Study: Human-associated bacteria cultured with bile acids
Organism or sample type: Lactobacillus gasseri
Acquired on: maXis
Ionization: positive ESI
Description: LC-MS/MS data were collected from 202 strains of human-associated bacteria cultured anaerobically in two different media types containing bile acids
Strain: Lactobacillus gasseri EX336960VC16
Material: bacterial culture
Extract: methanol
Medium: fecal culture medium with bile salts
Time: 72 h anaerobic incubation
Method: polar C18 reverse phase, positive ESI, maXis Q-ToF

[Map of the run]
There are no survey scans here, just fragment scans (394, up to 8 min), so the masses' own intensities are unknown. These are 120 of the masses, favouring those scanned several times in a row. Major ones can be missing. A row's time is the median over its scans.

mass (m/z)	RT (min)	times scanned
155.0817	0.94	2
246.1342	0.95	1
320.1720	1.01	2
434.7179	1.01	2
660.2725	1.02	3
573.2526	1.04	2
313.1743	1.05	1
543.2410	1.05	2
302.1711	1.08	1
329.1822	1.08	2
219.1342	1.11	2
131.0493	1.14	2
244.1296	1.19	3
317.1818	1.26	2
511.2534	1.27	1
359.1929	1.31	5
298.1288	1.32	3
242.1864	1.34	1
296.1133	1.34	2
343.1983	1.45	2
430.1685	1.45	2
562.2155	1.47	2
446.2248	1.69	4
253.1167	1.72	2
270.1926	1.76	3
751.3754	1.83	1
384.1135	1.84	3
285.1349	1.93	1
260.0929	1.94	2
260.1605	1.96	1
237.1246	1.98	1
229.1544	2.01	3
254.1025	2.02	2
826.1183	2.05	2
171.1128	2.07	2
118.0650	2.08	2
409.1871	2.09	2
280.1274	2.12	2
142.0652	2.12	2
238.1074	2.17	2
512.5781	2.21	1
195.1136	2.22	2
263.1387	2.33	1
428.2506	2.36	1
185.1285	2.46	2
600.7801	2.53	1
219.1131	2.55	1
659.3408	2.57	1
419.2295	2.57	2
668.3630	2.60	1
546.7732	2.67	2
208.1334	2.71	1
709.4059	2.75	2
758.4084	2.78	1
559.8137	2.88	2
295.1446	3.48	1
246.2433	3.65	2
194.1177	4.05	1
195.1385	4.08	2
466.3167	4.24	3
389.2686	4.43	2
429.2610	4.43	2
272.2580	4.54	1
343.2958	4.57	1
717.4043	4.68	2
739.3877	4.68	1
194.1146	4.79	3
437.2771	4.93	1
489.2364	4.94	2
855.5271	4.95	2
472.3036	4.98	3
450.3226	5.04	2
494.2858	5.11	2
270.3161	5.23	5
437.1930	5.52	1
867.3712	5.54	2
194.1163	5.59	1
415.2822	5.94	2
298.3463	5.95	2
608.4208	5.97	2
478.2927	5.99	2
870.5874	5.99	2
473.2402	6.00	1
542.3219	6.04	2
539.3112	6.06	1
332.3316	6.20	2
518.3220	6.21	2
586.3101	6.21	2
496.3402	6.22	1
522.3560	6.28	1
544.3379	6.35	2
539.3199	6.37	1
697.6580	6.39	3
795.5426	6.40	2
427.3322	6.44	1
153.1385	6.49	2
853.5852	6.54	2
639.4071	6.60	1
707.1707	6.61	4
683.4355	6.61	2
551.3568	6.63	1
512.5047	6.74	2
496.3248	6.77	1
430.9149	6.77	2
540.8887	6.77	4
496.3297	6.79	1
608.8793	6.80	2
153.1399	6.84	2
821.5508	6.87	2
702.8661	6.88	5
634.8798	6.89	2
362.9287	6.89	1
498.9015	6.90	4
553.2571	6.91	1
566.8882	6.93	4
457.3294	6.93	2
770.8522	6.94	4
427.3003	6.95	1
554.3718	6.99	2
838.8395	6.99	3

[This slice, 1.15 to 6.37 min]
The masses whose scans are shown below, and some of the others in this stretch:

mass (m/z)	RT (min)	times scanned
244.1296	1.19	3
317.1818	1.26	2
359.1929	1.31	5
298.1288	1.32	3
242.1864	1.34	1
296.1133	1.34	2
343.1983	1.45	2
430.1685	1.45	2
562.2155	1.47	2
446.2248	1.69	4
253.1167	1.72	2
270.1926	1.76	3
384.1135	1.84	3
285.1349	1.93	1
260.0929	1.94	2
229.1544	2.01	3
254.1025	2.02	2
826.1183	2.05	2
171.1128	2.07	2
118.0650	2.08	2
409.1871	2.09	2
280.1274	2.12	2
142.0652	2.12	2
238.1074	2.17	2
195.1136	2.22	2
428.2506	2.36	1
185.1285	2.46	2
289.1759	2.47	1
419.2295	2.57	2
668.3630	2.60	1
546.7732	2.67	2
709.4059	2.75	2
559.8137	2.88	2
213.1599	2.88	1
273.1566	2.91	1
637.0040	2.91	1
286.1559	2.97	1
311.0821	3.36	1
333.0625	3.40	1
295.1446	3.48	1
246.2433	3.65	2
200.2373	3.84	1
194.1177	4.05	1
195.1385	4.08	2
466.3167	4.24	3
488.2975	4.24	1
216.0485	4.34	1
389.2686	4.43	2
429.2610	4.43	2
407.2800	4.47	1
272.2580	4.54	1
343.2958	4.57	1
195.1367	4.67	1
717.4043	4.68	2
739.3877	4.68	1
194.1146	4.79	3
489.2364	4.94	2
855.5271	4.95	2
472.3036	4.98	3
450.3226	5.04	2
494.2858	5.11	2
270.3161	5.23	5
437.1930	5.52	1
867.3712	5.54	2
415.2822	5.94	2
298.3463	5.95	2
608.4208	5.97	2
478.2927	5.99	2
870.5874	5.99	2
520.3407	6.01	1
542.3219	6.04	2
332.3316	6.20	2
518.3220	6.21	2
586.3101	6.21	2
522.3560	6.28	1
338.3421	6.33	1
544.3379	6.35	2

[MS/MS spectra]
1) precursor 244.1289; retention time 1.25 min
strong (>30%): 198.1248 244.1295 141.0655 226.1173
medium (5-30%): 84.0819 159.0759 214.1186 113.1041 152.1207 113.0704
Ion formula C10H18N3O4+; adduct and structure open.
Peak assignments: 84.0819 = C5H10N+; 113.0704 = C5H9N2O+; 141.0655 = C6H9N2O2+; 159.0759 = C6H11N2O3+ (C4H7NO lost); 198.1248 = C9H16N3O2+ (CH2O2 lost); 214.1186 = C9H16N3O3+ (CH2O lost); 244.1295 = C10H18N3O4+ (precursor)

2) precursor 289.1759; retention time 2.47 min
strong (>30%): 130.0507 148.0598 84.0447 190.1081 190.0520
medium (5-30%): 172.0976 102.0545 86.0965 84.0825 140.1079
C13H25N2O5+; most likely C13H24N2O5 as [M+H]+. No structure assigned.
Peak assignments: 84.0447 = C4H6NO+; 86.0965 = C5H12N+; 102.0545 = C4H8NO2+; 130.0507 = C5H8NO3+; 140.1079 = C8H14NO+; 148.0598 = C5H10NO4+; 172.0976 = C8H14NO3+; 190.1081 = C8H16NO4+ (C5H9NO lost)
Possible structures for C13H24N2O5 [M+H]+ (probability): 0.22 2-(8-aminooctanoylamino)pentanedioic acid, NCCCCCCCC(=O)NC(CCC(=O)O)C(=O)O; 0.06 2-(heptan-2-ylcarbamoylamino)pentanedioic acid, CCCCCC(C)NC(=O)NC(CCC(=O)O)C(=O)O; 0.72 other

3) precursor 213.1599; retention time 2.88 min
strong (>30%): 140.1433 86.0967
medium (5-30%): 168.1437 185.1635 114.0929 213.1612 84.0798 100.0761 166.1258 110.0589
Ion formula C11H21N2O2+; adduct and structure open. Class: Carboxylic acids and derivatives.
Peak assignments: 86.0967 = C5H12N+; 100.0761 = C5H10NO+; 140.1433 = C9H18N+ (C2H3NO2 lost); 213.1612 = C11H21N2O2+ (precursor)

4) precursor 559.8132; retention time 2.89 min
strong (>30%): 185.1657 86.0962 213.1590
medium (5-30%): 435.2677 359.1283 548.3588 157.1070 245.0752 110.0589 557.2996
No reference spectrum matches. No confident formula. Small ions: 86.0962 C5H12N+. Often a marker: 86.0962 (leucine or isoleucine immonium); isomers are possible.

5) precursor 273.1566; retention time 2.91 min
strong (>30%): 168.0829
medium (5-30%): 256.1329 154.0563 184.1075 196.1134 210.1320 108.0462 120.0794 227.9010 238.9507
Best ion formula, uncertain: C14H22N2NaO2+. Some main peaks are unassigned, so the spectrum may be mixed.

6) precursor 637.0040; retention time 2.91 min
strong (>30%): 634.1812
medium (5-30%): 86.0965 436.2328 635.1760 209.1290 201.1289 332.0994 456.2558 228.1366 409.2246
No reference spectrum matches. No confident formula. Small ions: 86.0965 C5H12N+. Often a marker: 86.0965 (leucine or isoleucine immonium); isomers are possible.

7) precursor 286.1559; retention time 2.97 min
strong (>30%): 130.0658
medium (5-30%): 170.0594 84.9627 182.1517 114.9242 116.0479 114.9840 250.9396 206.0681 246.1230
C16H20N3O2+; most likely C16H19N3O2 as [M+H]+. No structure assigned.
Peak assignments: 130.0658 = C9H8N+; 170.0594 = C11H8NO+; 246.1230 = C13H16N3O2+ (C3H4 lost)

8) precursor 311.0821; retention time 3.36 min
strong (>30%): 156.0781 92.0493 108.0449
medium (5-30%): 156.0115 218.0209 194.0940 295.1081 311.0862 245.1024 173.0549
C12H14N4O4S, [M+H]+: Sulfadimethoxine or an isomer (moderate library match). Nc1ccc(S(=O)(=O)Nc2cc(OC)nc(OC)n2)cc1 The isomer Sulfadoxine (COc1ncnc(NS(=O)(=O)c2ccc(N)cc2)c1OC) fits about as well.
Peak assignments: 92.0493 = C6H6N+; 108.0449 = C6H6NO+; 156.0115 = C6H6NO2S+; 245.1024 = C12H13N4O2+ (H2O2S lost)

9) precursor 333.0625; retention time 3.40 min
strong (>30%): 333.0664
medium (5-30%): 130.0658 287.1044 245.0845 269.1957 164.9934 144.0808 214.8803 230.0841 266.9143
Appears at about the same time as scan 8, and the two masses fit one molecule, C12H14N4O4S, as [M+H]+ there and [M+Na]+ here. Going by this scan only: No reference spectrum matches. No confident formula. Small ions: 144.0808 C10H10N+, 130.0658 C9H8N+. Often a marker: 130.0658 (indole methylene); isomers are possible.

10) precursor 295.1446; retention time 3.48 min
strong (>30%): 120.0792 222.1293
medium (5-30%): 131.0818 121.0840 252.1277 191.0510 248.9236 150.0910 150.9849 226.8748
Best ion formula, uncertain: C18H19N2O2+. Some main peaks are unassigned, so the spectrum may be mixed.

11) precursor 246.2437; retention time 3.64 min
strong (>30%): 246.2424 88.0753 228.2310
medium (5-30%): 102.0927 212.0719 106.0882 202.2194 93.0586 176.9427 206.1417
Best ion formula, uncertain: C14H32NO2+.

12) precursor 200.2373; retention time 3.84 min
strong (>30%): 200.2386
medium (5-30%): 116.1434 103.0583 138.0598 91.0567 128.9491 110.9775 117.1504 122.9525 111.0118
Ion formula C13H30N+; adduct and structure open.

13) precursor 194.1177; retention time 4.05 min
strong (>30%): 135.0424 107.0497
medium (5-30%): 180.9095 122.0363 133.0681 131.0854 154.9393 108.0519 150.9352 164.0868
Ion formula C11H16NO2+; adduct and structure open. A better scan would help confirm this. Some main peaks are unassigned, so the spectrum may be mixed.

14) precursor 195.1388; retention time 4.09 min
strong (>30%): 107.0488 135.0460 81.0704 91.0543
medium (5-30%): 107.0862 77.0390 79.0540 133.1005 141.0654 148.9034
C12H19O2+; most likely C12H18O2 as [M+H]+. No structure assigned.
Peak assignments: 77.0390 = C6H5+; 79.0540 = C6H7+; 81.0704 = C6H9+; 91.0543 = C7H7+; 107.0488 = C7H7O+ (C5H12O lost); 107.0862 = C8H11+ (C4H8O2 lost); 133.1005 = C10H13+ (C2H6O2 lost)

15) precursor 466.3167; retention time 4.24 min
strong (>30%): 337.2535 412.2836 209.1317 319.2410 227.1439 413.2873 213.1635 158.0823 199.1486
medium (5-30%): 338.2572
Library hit: glycocholic acid; C26H43NO6; [M+H]+; CC(CCC(O)=NCC(=O)O)C1CCC2C3C(O)CC4CC(O)CCC4(C)C3CC(O)C12C.
Peak assignments: 158.0823 = C7H12NO3+ from *C(C)CCC(O)=NCC(=O)O; 199.1486 = C15H19+; 213.1635 = C16H21+; 227.1439 = C16H19O+; 319.2410 = C24H31+; 337.2535 = C24H33O+

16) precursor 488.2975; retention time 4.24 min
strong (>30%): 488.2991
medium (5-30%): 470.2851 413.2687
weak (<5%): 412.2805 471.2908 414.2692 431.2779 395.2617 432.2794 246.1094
Comes out with scan 15, and the two masses fit one molecule, C26H43NO6, as [M+H]+ there and [M+Na]+ here. The ion is then C26H43NNaO6+.

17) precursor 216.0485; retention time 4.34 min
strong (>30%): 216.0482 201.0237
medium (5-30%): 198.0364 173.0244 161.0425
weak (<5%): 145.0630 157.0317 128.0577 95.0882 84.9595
Ion formula C12H10NOS+; adduct and structure open. A better scan would help confirm this.

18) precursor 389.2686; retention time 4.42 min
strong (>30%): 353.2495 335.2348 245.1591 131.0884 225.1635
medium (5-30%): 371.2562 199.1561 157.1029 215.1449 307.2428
Ion formula C24H37O4+; adduct and structure open.

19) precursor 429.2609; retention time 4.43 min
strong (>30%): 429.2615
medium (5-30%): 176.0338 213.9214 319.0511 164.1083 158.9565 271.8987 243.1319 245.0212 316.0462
Best ion formula, uncertain: C24H38NaO5+. A better scan would help confirm this. Some main peaks are unassigned, so the spectrum may be mixed.

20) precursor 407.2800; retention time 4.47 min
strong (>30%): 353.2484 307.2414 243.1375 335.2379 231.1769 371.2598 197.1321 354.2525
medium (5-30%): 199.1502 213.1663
Ion formula C24H39O5+; adduct and structure open. A better scan would help confirm this.

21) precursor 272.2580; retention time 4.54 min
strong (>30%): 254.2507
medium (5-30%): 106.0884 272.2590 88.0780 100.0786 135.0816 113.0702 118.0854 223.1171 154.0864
Ion formula C16H34NO2+; adduct and structure open. Some main peaks are unassigned, so the spectrum may be mixed.

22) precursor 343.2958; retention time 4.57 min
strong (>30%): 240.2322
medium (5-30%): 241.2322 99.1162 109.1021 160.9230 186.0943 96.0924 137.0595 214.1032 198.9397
Ion formula C19H39N2O3+; adduct and structure open.
Peak assignments: 99.1162 = C7H15+; 109.1021 = C8H13+; 137.0595 = C8H9O2+; 240.2322 = C15H30NO+

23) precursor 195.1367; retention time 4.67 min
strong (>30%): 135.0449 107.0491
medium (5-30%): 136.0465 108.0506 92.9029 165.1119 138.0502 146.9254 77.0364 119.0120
Best ion formula, uncertain: C12H19O2+. A better scan would help confirm this. Some main peaks are unassigned, so the spectrum may be mixed.

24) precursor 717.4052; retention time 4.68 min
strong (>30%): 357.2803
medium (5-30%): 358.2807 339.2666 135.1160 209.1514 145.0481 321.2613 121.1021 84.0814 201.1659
Ion formula C36H61O14+; adduct and structure open. A better scan would help confirm this.
Peak assignments: 121.1021 = C9H13+; 357.2803 = C24H37O2+

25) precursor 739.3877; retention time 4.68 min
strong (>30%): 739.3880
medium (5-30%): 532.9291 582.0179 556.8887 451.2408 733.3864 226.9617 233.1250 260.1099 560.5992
Best ion formula, uncertain: C36H60NaO14+. This ion alone may not settle the call.

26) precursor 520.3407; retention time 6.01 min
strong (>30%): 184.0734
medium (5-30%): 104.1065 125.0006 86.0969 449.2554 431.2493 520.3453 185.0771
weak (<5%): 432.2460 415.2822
Lipid: LPC 18:2 (C26H50NO7P, [M+H]+).
Peak assignments: 86.0969 = C5H12N+; 104.1065 = C5H14NO+; 125.0006 = C2H6O4P+; 184.0734 = C5H15NO4P+; 520.3453 = C26H51NO7P+ (precursor)

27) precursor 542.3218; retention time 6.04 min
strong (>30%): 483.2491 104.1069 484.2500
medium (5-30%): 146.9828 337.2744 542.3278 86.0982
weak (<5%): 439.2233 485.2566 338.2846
Comes out with scan 26, and the two masses fit one molecule, C26H50NO7P, as [M+H]+ there and [M+Na]+ here. So this ion is probably C26H50NNaO7P+.
Peak assignments: 104.1069 = C5H14NO+; 146.9828 = C2H5NaO4P+; 337.2744 = C21H37O3+; 439.2233 = C21H37NaO6P+; 483.2491 = C23H41NaO7P+ (C3H9N lost); 542.3278 = C26H50NNaO7P+ (precursor)

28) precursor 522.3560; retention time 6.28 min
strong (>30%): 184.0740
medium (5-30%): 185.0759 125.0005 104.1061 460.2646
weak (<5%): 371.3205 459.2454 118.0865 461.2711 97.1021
Ion formula C26H53NO7P+; adduct and structure open.
Peak assignments: 125.0005 = C2H6O4P+; 184.0740 = C5H15NO4P+

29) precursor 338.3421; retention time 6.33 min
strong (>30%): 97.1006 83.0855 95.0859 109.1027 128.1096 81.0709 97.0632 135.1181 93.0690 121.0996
Ion formula C22H44NO+; adduct and structure open.
Peak assignments: 81.0709 = C6H9+; 83.0855 = C6H11+; 95.0859 = C7H11+; 97.1006 = C7H13+; 135.1181 = C10H15+

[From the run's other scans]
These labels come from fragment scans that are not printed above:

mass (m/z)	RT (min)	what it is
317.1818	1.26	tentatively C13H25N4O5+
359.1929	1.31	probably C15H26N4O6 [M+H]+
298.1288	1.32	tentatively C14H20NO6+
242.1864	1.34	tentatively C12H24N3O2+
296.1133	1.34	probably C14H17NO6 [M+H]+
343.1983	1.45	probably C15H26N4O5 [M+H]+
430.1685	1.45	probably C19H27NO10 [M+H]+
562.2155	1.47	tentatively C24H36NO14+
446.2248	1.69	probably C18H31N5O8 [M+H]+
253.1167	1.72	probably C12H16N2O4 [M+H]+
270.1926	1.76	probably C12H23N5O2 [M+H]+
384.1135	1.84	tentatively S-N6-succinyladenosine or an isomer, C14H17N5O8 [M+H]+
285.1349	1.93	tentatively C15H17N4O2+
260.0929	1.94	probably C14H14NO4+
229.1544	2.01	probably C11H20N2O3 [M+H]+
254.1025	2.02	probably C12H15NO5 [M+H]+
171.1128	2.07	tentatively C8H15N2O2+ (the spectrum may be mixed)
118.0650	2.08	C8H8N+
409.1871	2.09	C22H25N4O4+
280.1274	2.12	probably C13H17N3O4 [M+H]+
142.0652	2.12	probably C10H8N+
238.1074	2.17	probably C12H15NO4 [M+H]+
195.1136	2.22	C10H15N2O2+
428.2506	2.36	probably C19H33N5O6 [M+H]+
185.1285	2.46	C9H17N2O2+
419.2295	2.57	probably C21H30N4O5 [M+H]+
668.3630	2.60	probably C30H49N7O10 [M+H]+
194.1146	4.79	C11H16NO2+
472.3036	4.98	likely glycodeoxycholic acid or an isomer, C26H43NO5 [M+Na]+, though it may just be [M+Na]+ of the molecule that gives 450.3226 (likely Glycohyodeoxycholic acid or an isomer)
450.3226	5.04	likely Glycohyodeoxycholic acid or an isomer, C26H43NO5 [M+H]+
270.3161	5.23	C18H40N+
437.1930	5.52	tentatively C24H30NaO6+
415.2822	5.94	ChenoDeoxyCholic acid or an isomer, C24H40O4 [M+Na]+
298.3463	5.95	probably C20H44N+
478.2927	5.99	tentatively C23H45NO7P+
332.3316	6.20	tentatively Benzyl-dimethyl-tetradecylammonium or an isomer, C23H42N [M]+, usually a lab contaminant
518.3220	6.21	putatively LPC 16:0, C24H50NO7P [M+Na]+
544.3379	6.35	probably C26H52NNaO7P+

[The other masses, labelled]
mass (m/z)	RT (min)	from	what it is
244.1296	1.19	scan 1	C10H18N3O4+
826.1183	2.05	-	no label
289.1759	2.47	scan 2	probably C13H24N2O5 [M+H]+
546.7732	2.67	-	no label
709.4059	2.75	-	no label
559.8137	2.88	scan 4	no label
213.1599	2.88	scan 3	C11H21N2O2+
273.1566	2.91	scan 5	tentatively C14H22N2NaO2+ (the spectrum may be mixed)
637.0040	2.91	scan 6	no label
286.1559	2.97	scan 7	probably C16H19N3O2 [M+H]+
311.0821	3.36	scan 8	tentatively Sulfadimethoxine or an isomer, C12H14N4O4S [M+H]+, often an added standard
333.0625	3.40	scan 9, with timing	probably [M+Na]+ of the molecule that gives 311.0821 (tentatively Sulfadimethoxine or an isomer), often an added standard
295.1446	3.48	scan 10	tentatively C18H19N2O2+ (the spectrum may be mixed)
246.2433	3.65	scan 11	tentatively C14H32NO2+
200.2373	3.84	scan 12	probably C13H30N+
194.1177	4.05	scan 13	probably C11H16NO2+ (the spectrum may be mixed)
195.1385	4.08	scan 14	probably C12H18O2 [M+H]+
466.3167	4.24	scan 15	putatively glycocholic acid, C26H43NO6 [M+H]+
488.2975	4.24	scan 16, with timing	probably [M+Na]+ of the molecule that gives 466.3167 (putatively glycocholic acid)
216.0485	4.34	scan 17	probably C12H10NOS+
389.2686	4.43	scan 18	probably C24H37O4+
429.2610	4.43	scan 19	tentatively C24H38NaO5+ (the spectrum may be mixed)
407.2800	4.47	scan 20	probably C24H39O5+
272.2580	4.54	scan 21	probably C16H34NO2+ (the spectrum may be mixed)
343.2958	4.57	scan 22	C19H39N2O3+
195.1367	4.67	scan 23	tentatively C12H19O2+ (the spectrum may be mixed)
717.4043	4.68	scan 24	probably C36H61O14+
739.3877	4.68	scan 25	tentatively C36H60NaO14+
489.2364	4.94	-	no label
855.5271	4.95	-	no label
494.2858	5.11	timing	probably [M+2Na-H]+ of the molecule that gives 450.3226 (likely Glycohyodeoxycholic acid or an isomer)
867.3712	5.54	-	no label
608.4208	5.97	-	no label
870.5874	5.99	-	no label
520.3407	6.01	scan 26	LPC 18:2, C26H50NO7P [M+H]+
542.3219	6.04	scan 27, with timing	probably [M+Na]+ of the molecule that gives 520.3407 (LPC 18:2)
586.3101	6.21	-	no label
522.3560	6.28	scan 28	C26H53NO7P+
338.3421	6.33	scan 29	C22H44NO+

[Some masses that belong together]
- At 3.36 min, 2 masses probably come from one molecule, tentatively Sulfadimethoxine or an isomer (C12H14N4O4S), often an added standard: 311.0821 [M+H]+ and 333.0625 [M+Na]+.
- At 4.24 min, 2 masses probably come from one molecule, putatively glycocholic acid (C26H43NO6): 466.3167 [M+H]+ and 488.2975 [M+Na]+.
- At 5.04 min, 2 masses probably come from one molecule, likely Glycohyodeoxycholic acid or an isomer (C26H43NO5): 450.3226 [M+H]+ and 494.2858 [M+2Na-H]+.
- At 6.01 min, 2 masses probably come from one molecule, LPC 18:2 (C26H50NO7P): 520.3407 [M+H]+ and 542.3219 [M+Na]+.